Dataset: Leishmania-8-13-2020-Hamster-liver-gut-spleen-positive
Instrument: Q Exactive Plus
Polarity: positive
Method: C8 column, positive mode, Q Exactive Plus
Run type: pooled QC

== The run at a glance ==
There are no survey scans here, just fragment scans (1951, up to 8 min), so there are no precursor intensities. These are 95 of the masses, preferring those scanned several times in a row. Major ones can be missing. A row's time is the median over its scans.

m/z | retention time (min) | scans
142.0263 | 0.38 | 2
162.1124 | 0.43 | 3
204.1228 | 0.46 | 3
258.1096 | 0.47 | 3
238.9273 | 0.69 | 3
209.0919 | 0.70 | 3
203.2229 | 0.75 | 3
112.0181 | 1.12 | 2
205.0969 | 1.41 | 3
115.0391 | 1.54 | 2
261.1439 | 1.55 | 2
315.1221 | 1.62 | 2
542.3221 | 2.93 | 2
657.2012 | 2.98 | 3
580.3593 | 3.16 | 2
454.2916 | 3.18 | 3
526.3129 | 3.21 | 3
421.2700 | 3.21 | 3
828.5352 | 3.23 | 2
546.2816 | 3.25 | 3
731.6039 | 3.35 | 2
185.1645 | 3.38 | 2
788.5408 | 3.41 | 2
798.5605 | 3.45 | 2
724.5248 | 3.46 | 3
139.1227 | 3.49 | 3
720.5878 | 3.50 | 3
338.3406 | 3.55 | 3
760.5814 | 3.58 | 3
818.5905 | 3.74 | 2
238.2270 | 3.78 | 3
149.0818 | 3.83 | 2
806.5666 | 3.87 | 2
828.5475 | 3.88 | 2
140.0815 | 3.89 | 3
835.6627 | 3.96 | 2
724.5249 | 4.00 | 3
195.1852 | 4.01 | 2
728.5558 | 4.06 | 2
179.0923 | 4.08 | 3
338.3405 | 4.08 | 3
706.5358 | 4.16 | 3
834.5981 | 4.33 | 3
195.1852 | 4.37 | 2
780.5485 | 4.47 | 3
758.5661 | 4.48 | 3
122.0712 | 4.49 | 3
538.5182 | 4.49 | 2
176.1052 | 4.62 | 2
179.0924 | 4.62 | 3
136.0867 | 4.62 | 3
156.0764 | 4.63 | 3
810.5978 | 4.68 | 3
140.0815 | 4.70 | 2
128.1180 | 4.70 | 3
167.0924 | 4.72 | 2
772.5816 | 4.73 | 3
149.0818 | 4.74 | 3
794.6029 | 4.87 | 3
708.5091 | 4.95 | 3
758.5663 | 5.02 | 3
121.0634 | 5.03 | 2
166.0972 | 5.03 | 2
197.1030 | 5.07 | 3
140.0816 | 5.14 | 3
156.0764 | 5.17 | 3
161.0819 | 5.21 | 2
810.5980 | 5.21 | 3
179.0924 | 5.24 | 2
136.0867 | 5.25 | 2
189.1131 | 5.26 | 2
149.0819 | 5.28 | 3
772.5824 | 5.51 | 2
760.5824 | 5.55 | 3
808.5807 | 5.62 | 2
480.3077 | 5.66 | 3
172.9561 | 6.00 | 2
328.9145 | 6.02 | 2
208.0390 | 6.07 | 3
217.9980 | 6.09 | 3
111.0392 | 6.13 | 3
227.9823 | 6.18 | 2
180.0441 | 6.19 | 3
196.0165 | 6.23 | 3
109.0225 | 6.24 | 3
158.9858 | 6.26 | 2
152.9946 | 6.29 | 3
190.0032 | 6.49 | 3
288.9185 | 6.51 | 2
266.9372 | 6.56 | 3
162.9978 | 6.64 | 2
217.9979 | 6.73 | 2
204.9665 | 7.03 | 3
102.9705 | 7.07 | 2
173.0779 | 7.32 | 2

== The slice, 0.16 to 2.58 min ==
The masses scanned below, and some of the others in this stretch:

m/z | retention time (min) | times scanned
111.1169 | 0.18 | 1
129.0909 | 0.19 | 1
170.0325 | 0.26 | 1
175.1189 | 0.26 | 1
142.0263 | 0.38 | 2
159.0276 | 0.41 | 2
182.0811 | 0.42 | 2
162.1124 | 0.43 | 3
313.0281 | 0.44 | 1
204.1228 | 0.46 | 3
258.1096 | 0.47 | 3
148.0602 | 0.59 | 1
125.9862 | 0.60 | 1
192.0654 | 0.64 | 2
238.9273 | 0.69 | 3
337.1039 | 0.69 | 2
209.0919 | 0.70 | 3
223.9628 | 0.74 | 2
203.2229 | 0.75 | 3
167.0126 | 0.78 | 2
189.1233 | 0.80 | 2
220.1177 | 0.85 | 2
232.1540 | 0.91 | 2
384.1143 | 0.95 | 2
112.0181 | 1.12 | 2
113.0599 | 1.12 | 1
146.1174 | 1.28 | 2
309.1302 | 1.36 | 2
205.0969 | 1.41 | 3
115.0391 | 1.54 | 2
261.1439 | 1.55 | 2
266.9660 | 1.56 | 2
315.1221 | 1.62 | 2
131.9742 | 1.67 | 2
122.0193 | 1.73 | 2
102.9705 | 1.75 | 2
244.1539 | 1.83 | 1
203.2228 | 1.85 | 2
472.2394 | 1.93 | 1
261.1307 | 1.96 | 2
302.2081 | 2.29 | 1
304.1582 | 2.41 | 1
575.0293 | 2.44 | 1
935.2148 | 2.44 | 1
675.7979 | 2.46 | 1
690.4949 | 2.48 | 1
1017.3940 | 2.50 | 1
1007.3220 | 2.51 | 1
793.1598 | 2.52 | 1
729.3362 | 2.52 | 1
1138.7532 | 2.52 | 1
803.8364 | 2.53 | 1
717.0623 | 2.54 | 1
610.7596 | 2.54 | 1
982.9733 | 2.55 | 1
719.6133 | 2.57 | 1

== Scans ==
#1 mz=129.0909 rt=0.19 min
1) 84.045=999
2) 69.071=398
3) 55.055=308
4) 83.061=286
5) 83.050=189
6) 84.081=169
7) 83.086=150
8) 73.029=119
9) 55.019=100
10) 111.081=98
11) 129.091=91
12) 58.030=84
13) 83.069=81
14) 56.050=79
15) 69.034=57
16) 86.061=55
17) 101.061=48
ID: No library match. No formula scored well. Mass differences fit CH2O2 to 83.086, C2H6O to 83.050, C4H8 to 73.029, C2H4O2 to 69.071. Small ions: 111.081 C7H11O+, 86.061 C4H8NO+, 84.081 C5H10N+, 84.045 C4H6NO+, 83.086 C6H11+, 83.061 C4H7N2+, 83.050 C5H7O+, 73.029 C3H5O2+, 69.071 C5H9+, 69.034 C4H5O+, 58.030 C2H4NO+, 56.050 C3H6N+, 55.055 C4H7+, 55.019 C3H3O+. Possible markers: 84.081 (lysine or pipecolate immonium), 84.045 (glutamate or glutamine fragment).

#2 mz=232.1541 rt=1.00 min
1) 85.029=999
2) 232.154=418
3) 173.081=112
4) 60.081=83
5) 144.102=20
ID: Ion formula C11H22NO4+; adduct and structure open. Class: Fatty Acyls.
Annotated peaks:
60.081 = C3H10N+
85.029 = C4H5O2+
173.081 = C8H13O4+ loss of C3H9N
232.154 = C11H22NO4+ precursor

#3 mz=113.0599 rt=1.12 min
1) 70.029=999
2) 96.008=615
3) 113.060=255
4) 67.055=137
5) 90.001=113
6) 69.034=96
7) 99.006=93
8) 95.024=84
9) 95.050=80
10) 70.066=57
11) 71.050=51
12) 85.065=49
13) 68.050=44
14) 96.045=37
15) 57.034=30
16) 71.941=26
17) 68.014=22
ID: Ion C6H9O2+, likely [M+H]+ of C6H8O2; structure open.

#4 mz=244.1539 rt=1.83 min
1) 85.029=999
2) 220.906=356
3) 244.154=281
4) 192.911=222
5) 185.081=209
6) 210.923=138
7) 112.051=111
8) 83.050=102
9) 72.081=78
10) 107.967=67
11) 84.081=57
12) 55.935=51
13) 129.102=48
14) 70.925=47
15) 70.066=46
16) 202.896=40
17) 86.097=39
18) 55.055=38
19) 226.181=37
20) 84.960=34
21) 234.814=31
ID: Ion formula C12H22NO4+; adduct and structure open.
Annotated peaks:
70.066 = C4H8N+
72.081 = C4H10N+
83.050 = C5H7O+
84.081 = C5H10N+
85.029 = C4H5O2+
185.081 = C9H13O4+ loss of C3H9N
244.154 = C12H22NO4+ precursor

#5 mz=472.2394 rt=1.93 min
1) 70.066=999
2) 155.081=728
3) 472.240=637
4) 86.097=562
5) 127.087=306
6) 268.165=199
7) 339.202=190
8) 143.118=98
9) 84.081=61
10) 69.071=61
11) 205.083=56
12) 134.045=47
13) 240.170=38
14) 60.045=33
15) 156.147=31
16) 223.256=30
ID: Ion C20H34N5O8+, likely [M+H]+ of C20H33N5O8; structure open.
Annotated peaks:
69.071 = C5H9+
70.066 = C4H8N+
84.081 = C5H10N+
86.097 = C5H12N+
127.087 = C6H11N2O+
134.045 = C4H8NO4+
143.118 = C7H15N2O+
155.081 = C7H11N2O2+
205.083 = C7H13N2O5+
268.165 = C13H22N3O3+
339.202 = C15H31O8+
472.240 = C20H34N5O8+ precursor

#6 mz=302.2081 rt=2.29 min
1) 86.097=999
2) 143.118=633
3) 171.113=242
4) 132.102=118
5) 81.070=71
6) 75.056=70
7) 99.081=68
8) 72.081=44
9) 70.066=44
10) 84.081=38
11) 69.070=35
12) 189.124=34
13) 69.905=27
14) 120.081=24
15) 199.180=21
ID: Ion C14H28N3O4+, likely [M+H]+ of C14H27N3O4; structure open.
Possible structures for C14H27N3O4 [M+H]+ (probability):
Gly-Ile-Ile, CCC(C)C(NC(=O)C(NC(=O)CN)C(C)CC)C(=O)O, p=0.17
Gly-Leu-Ile, CCC(C)C(NC(=O)C(CC(C)C)NC(=O)CN)C(=O)O, p=0.05
Gly-Ile-Leu, CCC(C)C(NC(=O)CN)C(=O)NC(CC(C)C)C(=O)O, p=0.04
something else, p=0.74
Annotated peaks:
70.066 = C4H8N+
72.081 = C4H10N+
75.056 = C2H7N2O+
81.070 = C6H9+
86.097 = C5H12N+
99.081 = C6H11O+
132.102 = C6H14NO2+
143.118 = C7H15N2O+
171.113 = C8H15N2O2+

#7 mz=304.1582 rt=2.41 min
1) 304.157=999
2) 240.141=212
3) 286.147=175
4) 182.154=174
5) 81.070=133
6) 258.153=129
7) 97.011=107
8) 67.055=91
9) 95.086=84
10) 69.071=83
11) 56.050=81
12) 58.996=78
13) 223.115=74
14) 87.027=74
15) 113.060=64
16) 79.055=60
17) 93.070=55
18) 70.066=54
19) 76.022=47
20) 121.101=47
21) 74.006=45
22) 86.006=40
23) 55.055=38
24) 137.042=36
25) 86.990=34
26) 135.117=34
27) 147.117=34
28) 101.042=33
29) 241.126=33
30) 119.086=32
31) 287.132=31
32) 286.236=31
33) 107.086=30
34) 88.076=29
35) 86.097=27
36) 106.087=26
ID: Ion C14H26NO4S+, likely [M+H]+ of C14H25NO4S; structure open.
Annotated peaks:
55.055 = C4H7+
56.050 = C3H6N+
58.996 = C2H3S+
67.055 = C5H7+
69.071 = C5H9+
70.066 = C4H8N+
74.006 = C2H4NS+
76.022 = C2H6NS+
79.055 = C6H7+
81.070 = C6H9+
86.006 = C3H4NS+
86.097 = C5H12N+
86.990 = C3H3OS+
87.027 = C4H7S+
88.076 = C4H10NO+
93.070 = C7H9+
95.086 = C7H11+
97.011 = C5H5S+
101.042 = C5H9S+
106.087 = C4H12NO2+
107.086 = C8H11+
113.060 = C6H9O2+
119.086 = C9H11+
121.101 = C9H13+
135.117 = C10H15+
137.042 = C8H9S+
147.117 = C11H15+
182.154 = C11H20NO+
223.115 = C13H19OS+
240.141 = C13H22NOS+ loss of CH2O2 + H2O
241.126 = C13H21O2S+ loss of CH5NO2
258.153 = C13H24NO2S+ loss of CH2O2
286.147 = C14H24NO3S+ loss of H2O
287.132 = C14H23O4S+ loss of NH3
304.157 = C14H26NO4S+ precursor

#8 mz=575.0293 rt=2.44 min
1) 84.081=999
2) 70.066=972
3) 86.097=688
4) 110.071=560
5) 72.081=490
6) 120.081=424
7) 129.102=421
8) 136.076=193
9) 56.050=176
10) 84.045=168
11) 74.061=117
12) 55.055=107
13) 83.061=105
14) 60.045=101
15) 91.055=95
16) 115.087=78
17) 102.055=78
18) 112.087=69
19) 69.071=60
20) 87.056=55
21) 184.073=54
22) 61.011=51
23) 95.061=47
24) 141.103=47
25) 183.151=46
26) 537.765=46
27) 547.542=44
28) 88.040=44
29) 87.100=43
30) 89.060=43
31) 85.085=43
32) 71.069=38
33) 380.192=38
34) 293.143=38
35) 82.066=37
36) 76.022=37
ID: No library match. No formula scored well. Small ions: 120.081 C8H10N+, 115.087 C5H11N2O+, 112.087 C5H10N3+, 110.071 C5H8N3+, 102.055 C4H8NO2+, 91.055 C7H7+, 87.056 C3H7N2O+, 86.097 C5H12N+, 84.081 C5H10N+, 84.045 C4H6NO+, 83.061 C4H7N2+, 74.061 C3H8NO+, 72.081 C4H10N+, 70.066 C4H8N+, 69.071 C5H9+, 60.045 C2H6NO+, 56.050 C3H6N+, 55.055 C4H7+. Possible markers: 120.081 (phenylalanine immonium), 110.071 (histidine immonium), 84.081 (lysine or pipecolate immonium).

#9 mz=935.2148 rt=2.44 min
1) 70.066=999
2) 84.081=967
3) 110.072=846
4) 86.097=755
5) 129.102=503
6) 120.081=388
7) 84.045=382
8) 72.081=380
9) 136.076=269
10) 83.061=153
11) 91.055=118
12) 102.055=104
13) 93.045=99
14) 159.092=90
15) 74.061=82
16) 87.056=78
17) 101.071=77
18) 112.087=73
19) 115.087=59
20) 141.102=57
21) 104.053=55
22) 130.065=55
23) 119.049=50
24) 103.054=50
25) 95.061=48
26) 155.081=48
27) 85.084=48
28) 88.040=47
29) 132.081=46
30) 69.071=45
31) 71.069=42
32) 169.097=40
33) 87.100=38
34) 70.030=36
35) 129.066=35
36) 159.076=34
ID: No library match. No formula scored well. Small ions: 159.092 C10H11N2+, 130.065 C9H8N+, 120.081 C8H10N+, 115.087 C5H11N2O+, 112.087 C5H10N3+, 110.072 C5H8N3+, 102.055 C4H8NO2+, 101.071 C4H9N2O+, 93.045 C5H5N2+, 91.055 C7H7+, 87.056 C3H7N2O+, 86.097 C5H12N+, 84.081 C5H10N+, 84.045 C4H6NO+, 83.061 C4H7N2+, 74.061 C3H8NO+, 72.081 C4H10N+, 70.066 C4H8N+. Possible markers: 120.081 (phenylalanine immonium), 110.072 (histidine immonium), 86.097 (leucine or isoleucine immonium).

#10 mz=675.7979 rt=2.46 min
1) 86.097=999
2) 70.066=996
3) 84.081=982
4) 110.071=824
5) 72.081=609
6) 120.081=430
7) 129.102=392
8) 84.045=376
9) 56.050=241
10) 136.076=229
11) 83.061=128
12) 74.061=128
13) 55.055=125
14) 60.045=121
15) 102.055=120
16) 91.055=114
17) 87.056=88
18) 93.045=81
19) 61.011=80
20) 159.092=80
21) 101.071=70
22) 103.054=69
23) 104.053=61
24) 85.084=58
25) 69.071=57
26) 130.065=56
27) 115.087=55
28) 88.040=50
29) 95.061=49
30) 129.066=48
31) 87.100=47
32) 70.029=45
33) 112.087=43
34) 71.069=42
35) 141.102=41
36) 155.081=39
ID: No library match. No formula scored well. Small ions: 159.092 C10H11N2+, 136.076 C8H10NO+, 130.065 C9H8N+, 120.081 C8H10N+, 115.087 C5H11N2O+, 110.071 C5H8N3+, 103.054 C8H7+, 102.055 C4H8NO2+, 101.071 C4H9N2O+, 93.045 C5H5N2+, 91.055 C7H7+, 88.040 C3H6NO2+, 87.056 C3H7N2O+, 86.097 C5H12N+, 84.081 C5H10N+, 84.045 C4H6NO+, 83.061 C4H7N2+, 74.061 C3H8NO+, 72.081 C4H10N+, 70.066 C4H8N+, 69.071 C5H9+, 60.045 C2H6NO+, 56.050 C3H6N+, 55.055 C4H7+. Possible markers: 136.076 (tyrosine immonium), 120.081 (phenylalanine immonium), 110.071 (histidine immonium).

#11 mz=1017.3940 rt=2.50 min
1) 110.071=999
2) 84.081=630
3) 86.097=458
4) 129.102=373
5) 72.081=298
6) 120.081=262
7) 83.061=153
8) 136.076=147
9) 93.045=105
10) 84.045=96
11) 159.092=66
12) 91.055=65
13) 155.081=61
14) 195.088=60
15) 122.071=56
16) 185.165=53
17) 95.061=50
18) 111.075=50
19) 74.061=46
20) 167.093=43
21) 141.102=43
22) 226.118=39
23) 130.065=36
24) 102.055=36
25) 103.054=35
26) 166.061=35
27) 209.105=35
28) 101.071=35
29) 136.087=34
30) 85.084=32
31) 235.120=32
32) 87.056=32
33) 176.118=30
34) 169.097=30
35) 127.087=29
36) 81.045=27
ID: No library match. No formula scored well. Small ions: 159.092 C10H11N2+, 122.071 C6H8N3+, 120.081 C8H10N+, 110.071 C5H8N3+, 95.061 C5H7N2+, 93.045 C5H5N2+, 91.055 C7H7+, 86.097 C5H12N+, 84.081 C5H10N+, 84.045 C4H6NO+, 83.061 C4H7N2+, 72.081 C4H10N+. Possible markers: 120.081 (phenylalanine immonium), 110.071 (histidine immonium), 86.097 (leucine or isoleucine immonium).

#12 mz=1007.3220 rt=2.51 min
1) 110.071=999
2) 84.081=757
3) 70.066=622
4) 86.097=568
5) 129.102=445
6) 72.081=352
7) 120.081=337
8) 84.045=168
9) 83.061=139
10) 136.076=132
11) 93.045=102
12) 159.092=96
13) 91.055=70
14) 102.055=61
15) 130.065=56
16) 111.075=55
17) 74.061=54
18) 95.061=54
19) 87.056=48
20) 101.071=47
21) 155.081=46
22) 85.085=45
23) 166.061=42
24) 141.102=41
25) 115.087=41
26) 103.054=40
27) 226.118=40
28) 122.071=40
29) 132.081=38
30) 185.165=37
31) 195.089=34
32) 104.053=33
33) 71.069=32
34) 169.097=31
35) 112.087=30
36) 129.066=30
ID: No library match. No formula scored well. Small ions: 159.092 C10H11N2+, 130.065 C9H8N+, 120.081 C8H10N+, 110.071 C5H8N3+, 102.055 C4H8NO2+, 95.061 C5H7N2+, 93.045 C5H5N2+, 91.055 C7H7+, 86.097 C5H12N+, 84.081 C5H10N+, 84.045 C4H6NO+, 83.061 C4H7N2+, 74.061 C3H8NO+, 72.081 C4H10N+, 70.066 C4H8N+. Possible markers: 120.081 (phenylalanine immonium), 110.071 (histidine immonium), 86.097 (leucine or isoleucine immonium).

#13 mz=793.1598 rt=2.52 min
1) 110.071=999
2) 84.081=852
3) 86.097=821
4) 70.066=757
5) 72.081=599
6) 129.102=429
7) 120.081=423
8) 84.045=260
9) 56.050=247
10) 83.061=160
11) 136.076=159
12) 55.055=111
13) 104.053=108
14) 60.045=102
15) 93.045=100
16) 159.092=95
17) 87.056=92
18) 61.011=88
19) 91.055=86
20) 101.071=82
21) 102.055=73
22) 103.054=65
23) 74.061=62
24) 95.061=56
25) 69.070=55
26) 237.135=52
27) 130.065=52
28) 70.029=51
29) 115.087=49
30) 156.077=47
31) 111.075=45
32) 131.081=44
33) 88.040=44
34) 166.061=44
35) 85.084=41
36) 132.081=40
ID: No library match. No formula scored well. Small ions: 159.092 C10H11N2+, 136.076 C8H10NO+, 130.065 C9H8N+, 120.081 C8H10N+, 110.071 C5H8N3+, 103.054 C8H7+, 102.055 C4H8NO2+, 101.071 C4H9N2O+, 95.061 C5H7N2+, 93.045 C5H5N2+, 91.055 C7H7+, 87.056 C3H7N2O+, 86.097 C5H12N+, 84.081 C5H10N+, 84.045 C4H6NO+, 83.061 C4H7N2+, 74.061 C3H8NO+, 72.081 C4H10N+, 70.066 C4H8N+, 70.029 C3H4NO+, 69.070 C5H9+, 60.045 C2H6NO+, 56.050 C3H6N+, 55.055 C4H7+. Possible markers: 136.076 (tyrosine immonium), 120.081 (phenylalanine immonium), 110.071 (histidine immonium).

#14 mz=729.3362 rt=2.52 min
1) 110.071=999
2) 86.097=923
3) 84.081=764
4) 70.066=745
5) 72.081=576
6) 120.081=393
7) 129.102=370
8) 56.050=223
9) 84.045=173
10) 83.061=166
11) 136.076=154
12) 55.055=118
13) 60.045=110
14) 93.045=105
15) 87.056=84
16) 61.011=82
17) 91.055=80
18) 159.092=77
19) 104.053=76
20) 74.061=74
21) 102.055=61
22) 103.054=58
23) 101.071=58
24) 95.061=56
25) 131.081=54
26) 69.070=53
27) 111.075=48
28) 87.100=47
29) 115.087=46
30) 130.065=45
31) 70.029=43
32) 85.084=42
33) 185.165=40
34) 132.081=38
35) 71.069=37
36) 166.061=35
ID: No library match. No formula scored well. Small ions: 159.092 C10H11N2+, 136.076 C8H10NO+, 131.081 C5H11N2O2+, 120.081 C8H10N+, 110.071 C5H8N3+, 103.054 C8H7+, 102.055 C4H8NO2+, 101.071 C4H9N2O+, 95.061 C5H7N2+, 93.045 C5H5N2+, 91.055 C7H7+, 87.056 C3H7N2O+, 86.097 C5H12N+, 84.081 C5H10N+, 84.045 C4H6NO+, 83.061 C4H7N2+, 74.061 C3H8NO+, 72.081 C4H10N+, 70.066 C4H8N+, 69.070 C5H9+, 60.045 C2H6NO+, 56.050 C3H6N+, 55.055 C4H7+. Possible markers: 136.076 (tyrosine immonium), 120.081 (phenylalanine immonium), 110.071 (histidine immonium).

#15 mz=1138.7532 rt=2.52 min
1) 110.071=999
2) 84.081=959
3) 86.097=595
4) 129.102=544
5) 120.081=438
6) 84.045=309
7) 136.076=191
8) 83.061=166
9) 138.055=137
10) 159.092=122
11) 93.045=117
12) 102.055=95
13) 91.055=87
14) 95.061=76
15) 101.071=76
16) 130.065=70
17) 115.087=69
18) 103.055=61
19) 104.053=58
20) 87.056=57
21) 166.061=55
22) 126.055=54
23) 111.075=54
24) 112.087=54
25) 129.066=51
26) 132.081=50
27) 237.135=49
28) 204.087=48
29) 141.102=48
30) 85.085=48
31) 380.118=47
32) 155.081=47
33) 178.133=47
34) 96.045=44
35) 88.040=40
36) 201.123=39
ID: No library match. No formula scored well. Small ions: 159.092 C10H11N2+, 130.065 C9H8N+, 129.066 C5H9N2O2+, 120.081 C8H10N+, 115.087 C5H11N2O+, 112.087 C5H10N3+, 110.071 C5H8N3+, 103.055 C8H7+, 102.055 C4H8NO2+, 101.071 C4H9N2O+, 95.061 C5H7N2+, 93.045 C5H5N2+, 91.055 C7H7+, 87.056 C3H7N2O+, 86.097 C5H12N+, 84.081 C5H10N+, 84.045 C4H6NO+, 83.061 C4H7N2+. Possible markers: 120.081 (phenylalanine immonium), 110.071 (histidine immonium), 86.097 (leucine or isoleucine immonium).

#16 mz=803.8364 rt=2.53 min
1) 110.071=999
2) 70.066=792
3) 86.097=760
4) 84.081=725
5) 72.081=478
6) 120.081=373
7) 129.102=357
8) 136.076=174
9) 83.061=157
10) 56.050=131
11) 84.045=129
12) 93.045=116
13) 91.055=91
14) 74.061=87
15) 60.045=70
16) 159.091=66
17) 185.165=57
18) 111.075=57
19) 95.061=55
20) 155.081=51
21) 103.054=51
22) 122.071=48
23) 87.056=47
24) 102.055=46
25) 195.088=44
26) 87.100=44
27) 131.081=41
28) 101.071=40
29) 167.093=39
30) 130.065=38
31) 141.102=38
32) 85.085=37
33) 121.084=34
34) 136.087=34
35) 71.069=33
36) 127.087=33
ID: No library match. No formula scored well. Small ions: 159.091 C10H11N2+, 136.076 C8H10NO+, 120.081 C8H10N+, 110.071 C5H8N3+, 103.054 C8H7+, 95.061 C5H7N2+, 93.045 C5H5N2+, 91.055 C7H7+, 86.097 C5H12N+, 84.081 C5H10N+, 84.045 C4H6NO+, 83.061 C4H7N2+, 74.061 C3H8NO+, 72.081 C4H10N+, 70.066 C4H8N+, 60.045 C2H6NO+, 56.050 C3H6N+. Possible markers: 136.076 (tyrosine immonium), 120.081 (phenylalanine immonium), 110.071 (histidine immonium).

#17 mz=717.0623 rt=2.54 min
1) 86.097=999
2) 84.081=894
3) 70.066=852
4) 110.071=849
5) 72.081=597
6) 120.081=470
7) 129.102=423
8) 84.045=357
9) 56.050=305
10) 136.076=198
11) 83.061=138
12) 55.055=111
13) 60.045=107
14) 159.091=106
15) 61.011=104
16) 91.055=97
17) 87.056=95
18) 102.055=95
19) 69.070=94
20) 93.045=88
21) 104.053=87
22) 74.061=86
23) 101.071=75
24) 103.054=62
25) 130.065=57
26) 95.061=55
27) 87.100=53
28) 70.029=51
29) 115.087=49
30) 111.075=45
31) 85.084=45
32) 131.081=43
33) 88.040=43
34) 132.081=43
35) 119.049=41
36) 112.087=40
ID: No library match. No formula scored well. Small ions: 159.091 C10H11N2+, 130.065 C9H8N+, 120.081 C8H10N+, 110.071 C5H8N3+, 103.054 C8H7+, 102.055 C4H8NO2+, 101.071 C4H9N2O+, 95.061 C5H7N2+, 93.045 C5H5N2+, 91.055 C7H7+, 87.056 C3H7N2O+, 86.097 C5H12N+, 84.081 C5H10N+, 84.045 C4H6NO+, 83.061 C4H7N2+, 74.061 C3H8NO+, 72.081 C4H10N+, 70.066 C4H8N+, 70.029 C3H4NO+, 69.070 C5H9+, 60.045 C2H6NO+, 56.050 C3H6N+, 55.055 C4H7+. Possible markers: 120.081 (phenylalanine immonium), 110.071 (histidine immonium), 86.097 (leucine or isoleucine immonium).

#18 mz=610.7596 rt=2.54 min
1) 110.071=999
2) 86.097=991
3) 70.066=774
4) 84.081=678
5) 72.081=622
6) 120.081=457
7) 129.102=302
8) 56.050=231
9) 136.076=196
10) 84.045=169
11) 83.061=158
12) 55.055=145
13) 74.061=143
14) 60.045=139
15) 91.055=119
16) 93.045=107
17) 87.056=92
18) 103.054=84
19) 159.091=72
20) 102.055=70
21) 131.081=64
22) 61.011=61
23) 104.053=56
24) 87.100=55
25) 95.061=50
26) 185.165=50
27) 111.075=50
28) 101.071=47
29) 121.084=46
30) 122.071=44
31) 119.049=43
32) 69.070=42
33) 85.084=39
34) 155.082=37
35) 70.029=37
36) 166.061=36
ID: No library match. No formula scored well. Small ions: 159.091 C10H11N2+, 136.076 C8H10NO+, 131.081 C5H11N2O2+, 120.081 C8H10N+, 110.071 C5H8N3+, 103.054 C8H7+, 102.055 C4H8NO2+, 95.061 C5H7N2+, 93.045 C5H5N2+, 91.055 C7H7+, 87.056 C3H7N2O+, 86.097 C5H12N+, 84.081 C5H10N+, 84.045 C4H6NO+, 83.061 C4H7N2+, 74.061 C3H8NO+, 72.081 C4H10N+, 70.066 C4H8N+, 60.045 C2H6NO+, 56.050 C3H6N+, 55.055 C4H7+. Possible markers: 136.076 (tyrosine immonium), 120.081 (phenylalanine immonium), 110.071 (histidine immonium).

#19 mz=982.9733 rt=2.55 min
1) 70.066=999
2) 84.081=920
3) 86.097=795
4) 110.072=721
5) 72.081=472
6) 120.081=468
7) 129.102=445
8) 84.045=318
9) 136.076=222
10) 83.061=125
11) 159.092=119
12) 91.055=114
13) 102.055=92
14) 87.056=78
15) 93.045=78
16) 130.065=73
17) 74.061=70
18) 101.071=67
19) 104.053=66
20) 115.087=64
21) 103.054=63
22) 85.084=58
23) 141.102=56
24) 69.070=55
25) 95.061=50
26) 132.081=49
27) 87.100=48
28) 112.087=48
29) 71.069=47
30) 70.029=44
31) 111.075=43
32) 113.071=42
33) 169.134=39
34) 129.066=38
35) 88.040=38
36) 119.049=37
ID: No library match. No formula scored well. Small ions: 159.092 C10H11N2+, 136.076 C8H10NO+, 130.065 C9H8N+, 120.081 C8H10N+, 115.087 C5H11N2O+, 110.072 C5H8N3+, 103.054 C8H7+, 102.055 C4H8NO2+, 101.071 C4H9N2O+, 93.045 C5H5N2+, 91.055 C7H7+, 87.056 C3H7N2O+, 86.097 C5H12N+, 84.081 C5H10N+, 84.045 C4H6NO+, 83.061 C4H7N2+, 74.061 C3H8NO+, 72.081 C4H10N+, 70.066 C4H8N+, 69.070 C5H9+. Possible markers: 136.076 (tyrosine immonium), 120.081 (phenylalanine immonium), 110.072 (histidine immonium).

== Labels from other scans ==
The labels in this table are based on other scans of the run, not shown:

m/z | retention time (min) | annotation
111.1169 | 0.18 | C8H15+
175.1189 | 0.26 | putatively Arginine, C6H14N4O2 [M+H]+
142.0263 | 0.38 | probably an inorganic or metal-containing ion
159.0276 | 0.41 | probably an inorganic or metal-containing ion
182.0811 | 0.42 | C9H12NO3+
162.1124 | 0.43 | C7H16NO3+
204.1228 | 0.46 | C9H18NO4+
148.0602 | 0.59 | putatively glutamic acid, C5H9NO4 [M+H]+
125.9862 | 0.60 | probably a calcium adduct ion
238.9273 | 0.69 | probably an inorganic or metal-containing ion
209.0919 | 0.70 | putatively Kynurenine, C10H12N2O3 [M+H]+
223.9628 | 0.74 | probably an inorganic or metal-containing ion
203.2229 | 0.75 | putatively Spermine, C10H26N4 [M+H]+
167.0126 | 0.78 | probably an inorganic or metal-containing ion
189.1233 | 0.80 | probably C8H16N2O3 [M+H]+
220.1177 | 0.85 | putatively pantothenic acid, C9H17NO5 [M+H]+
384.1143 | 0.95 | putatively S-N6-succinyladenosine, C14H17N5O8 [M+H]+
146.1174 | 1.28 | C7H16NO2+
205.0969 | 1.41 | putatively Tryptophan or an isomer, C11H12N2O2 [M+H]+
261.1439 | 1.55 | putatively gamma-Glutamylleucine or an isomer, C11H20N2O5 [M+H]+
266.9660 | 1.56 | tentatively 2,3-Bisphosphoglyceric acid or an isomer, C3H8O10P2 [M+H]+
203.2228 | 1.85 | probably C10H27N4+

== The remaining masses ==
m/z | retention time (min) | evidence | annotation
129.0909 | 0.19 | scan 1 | unknown
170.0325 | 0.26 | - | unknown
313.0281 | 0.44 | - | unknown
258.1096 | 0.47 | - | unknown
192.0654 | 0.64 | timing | probably [M+H-NH3]+ of the molecule that gives 209.0919 (putatively Kynurenine)
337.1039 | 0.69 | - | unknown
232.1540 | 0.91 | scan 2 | C11H22NO4+
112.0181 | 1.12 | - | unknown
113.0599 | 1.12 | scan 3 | probably C6H8O2 [M+H]+
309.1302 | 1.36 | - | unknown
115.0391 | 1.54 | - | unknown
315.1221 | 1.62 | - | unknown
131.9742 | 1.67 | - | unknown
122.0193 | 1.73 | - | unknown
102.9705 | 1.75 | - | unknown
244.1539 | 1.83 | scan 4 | C12H22NO4+
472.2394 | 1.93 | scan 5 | probably C20H33N5O8 [M+H]+
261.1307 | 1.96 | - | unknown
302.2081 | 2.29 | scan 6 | probably C14H27N3O4 [M+H]+
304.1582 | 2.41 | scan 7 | probably C14H25NO4S [M+H]+
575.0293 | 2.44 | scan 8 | unknown
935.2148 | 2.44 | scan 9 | unknown
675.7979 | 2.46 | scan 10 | unknown
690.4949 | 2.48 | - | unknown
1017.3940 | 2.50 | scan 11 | unknown
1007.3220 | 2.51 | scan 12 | unknown
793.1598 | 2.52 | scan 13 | unknown
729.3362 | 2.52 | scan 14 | unknown
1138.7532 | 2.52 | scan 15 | unknown
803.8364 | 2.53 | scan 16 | unknown
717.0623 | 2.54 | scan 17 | unknown
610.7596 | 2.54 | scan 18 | unknown
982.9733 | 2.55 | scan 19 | unknown
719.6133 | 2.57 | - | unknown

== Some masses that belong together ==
- At 0.70 min, 2 masses probably come from one molecule, putatively Kynurenine (C10H12N2O3): 209.0919 [M+H]+ and 192.0654 [M+H-NH3]+.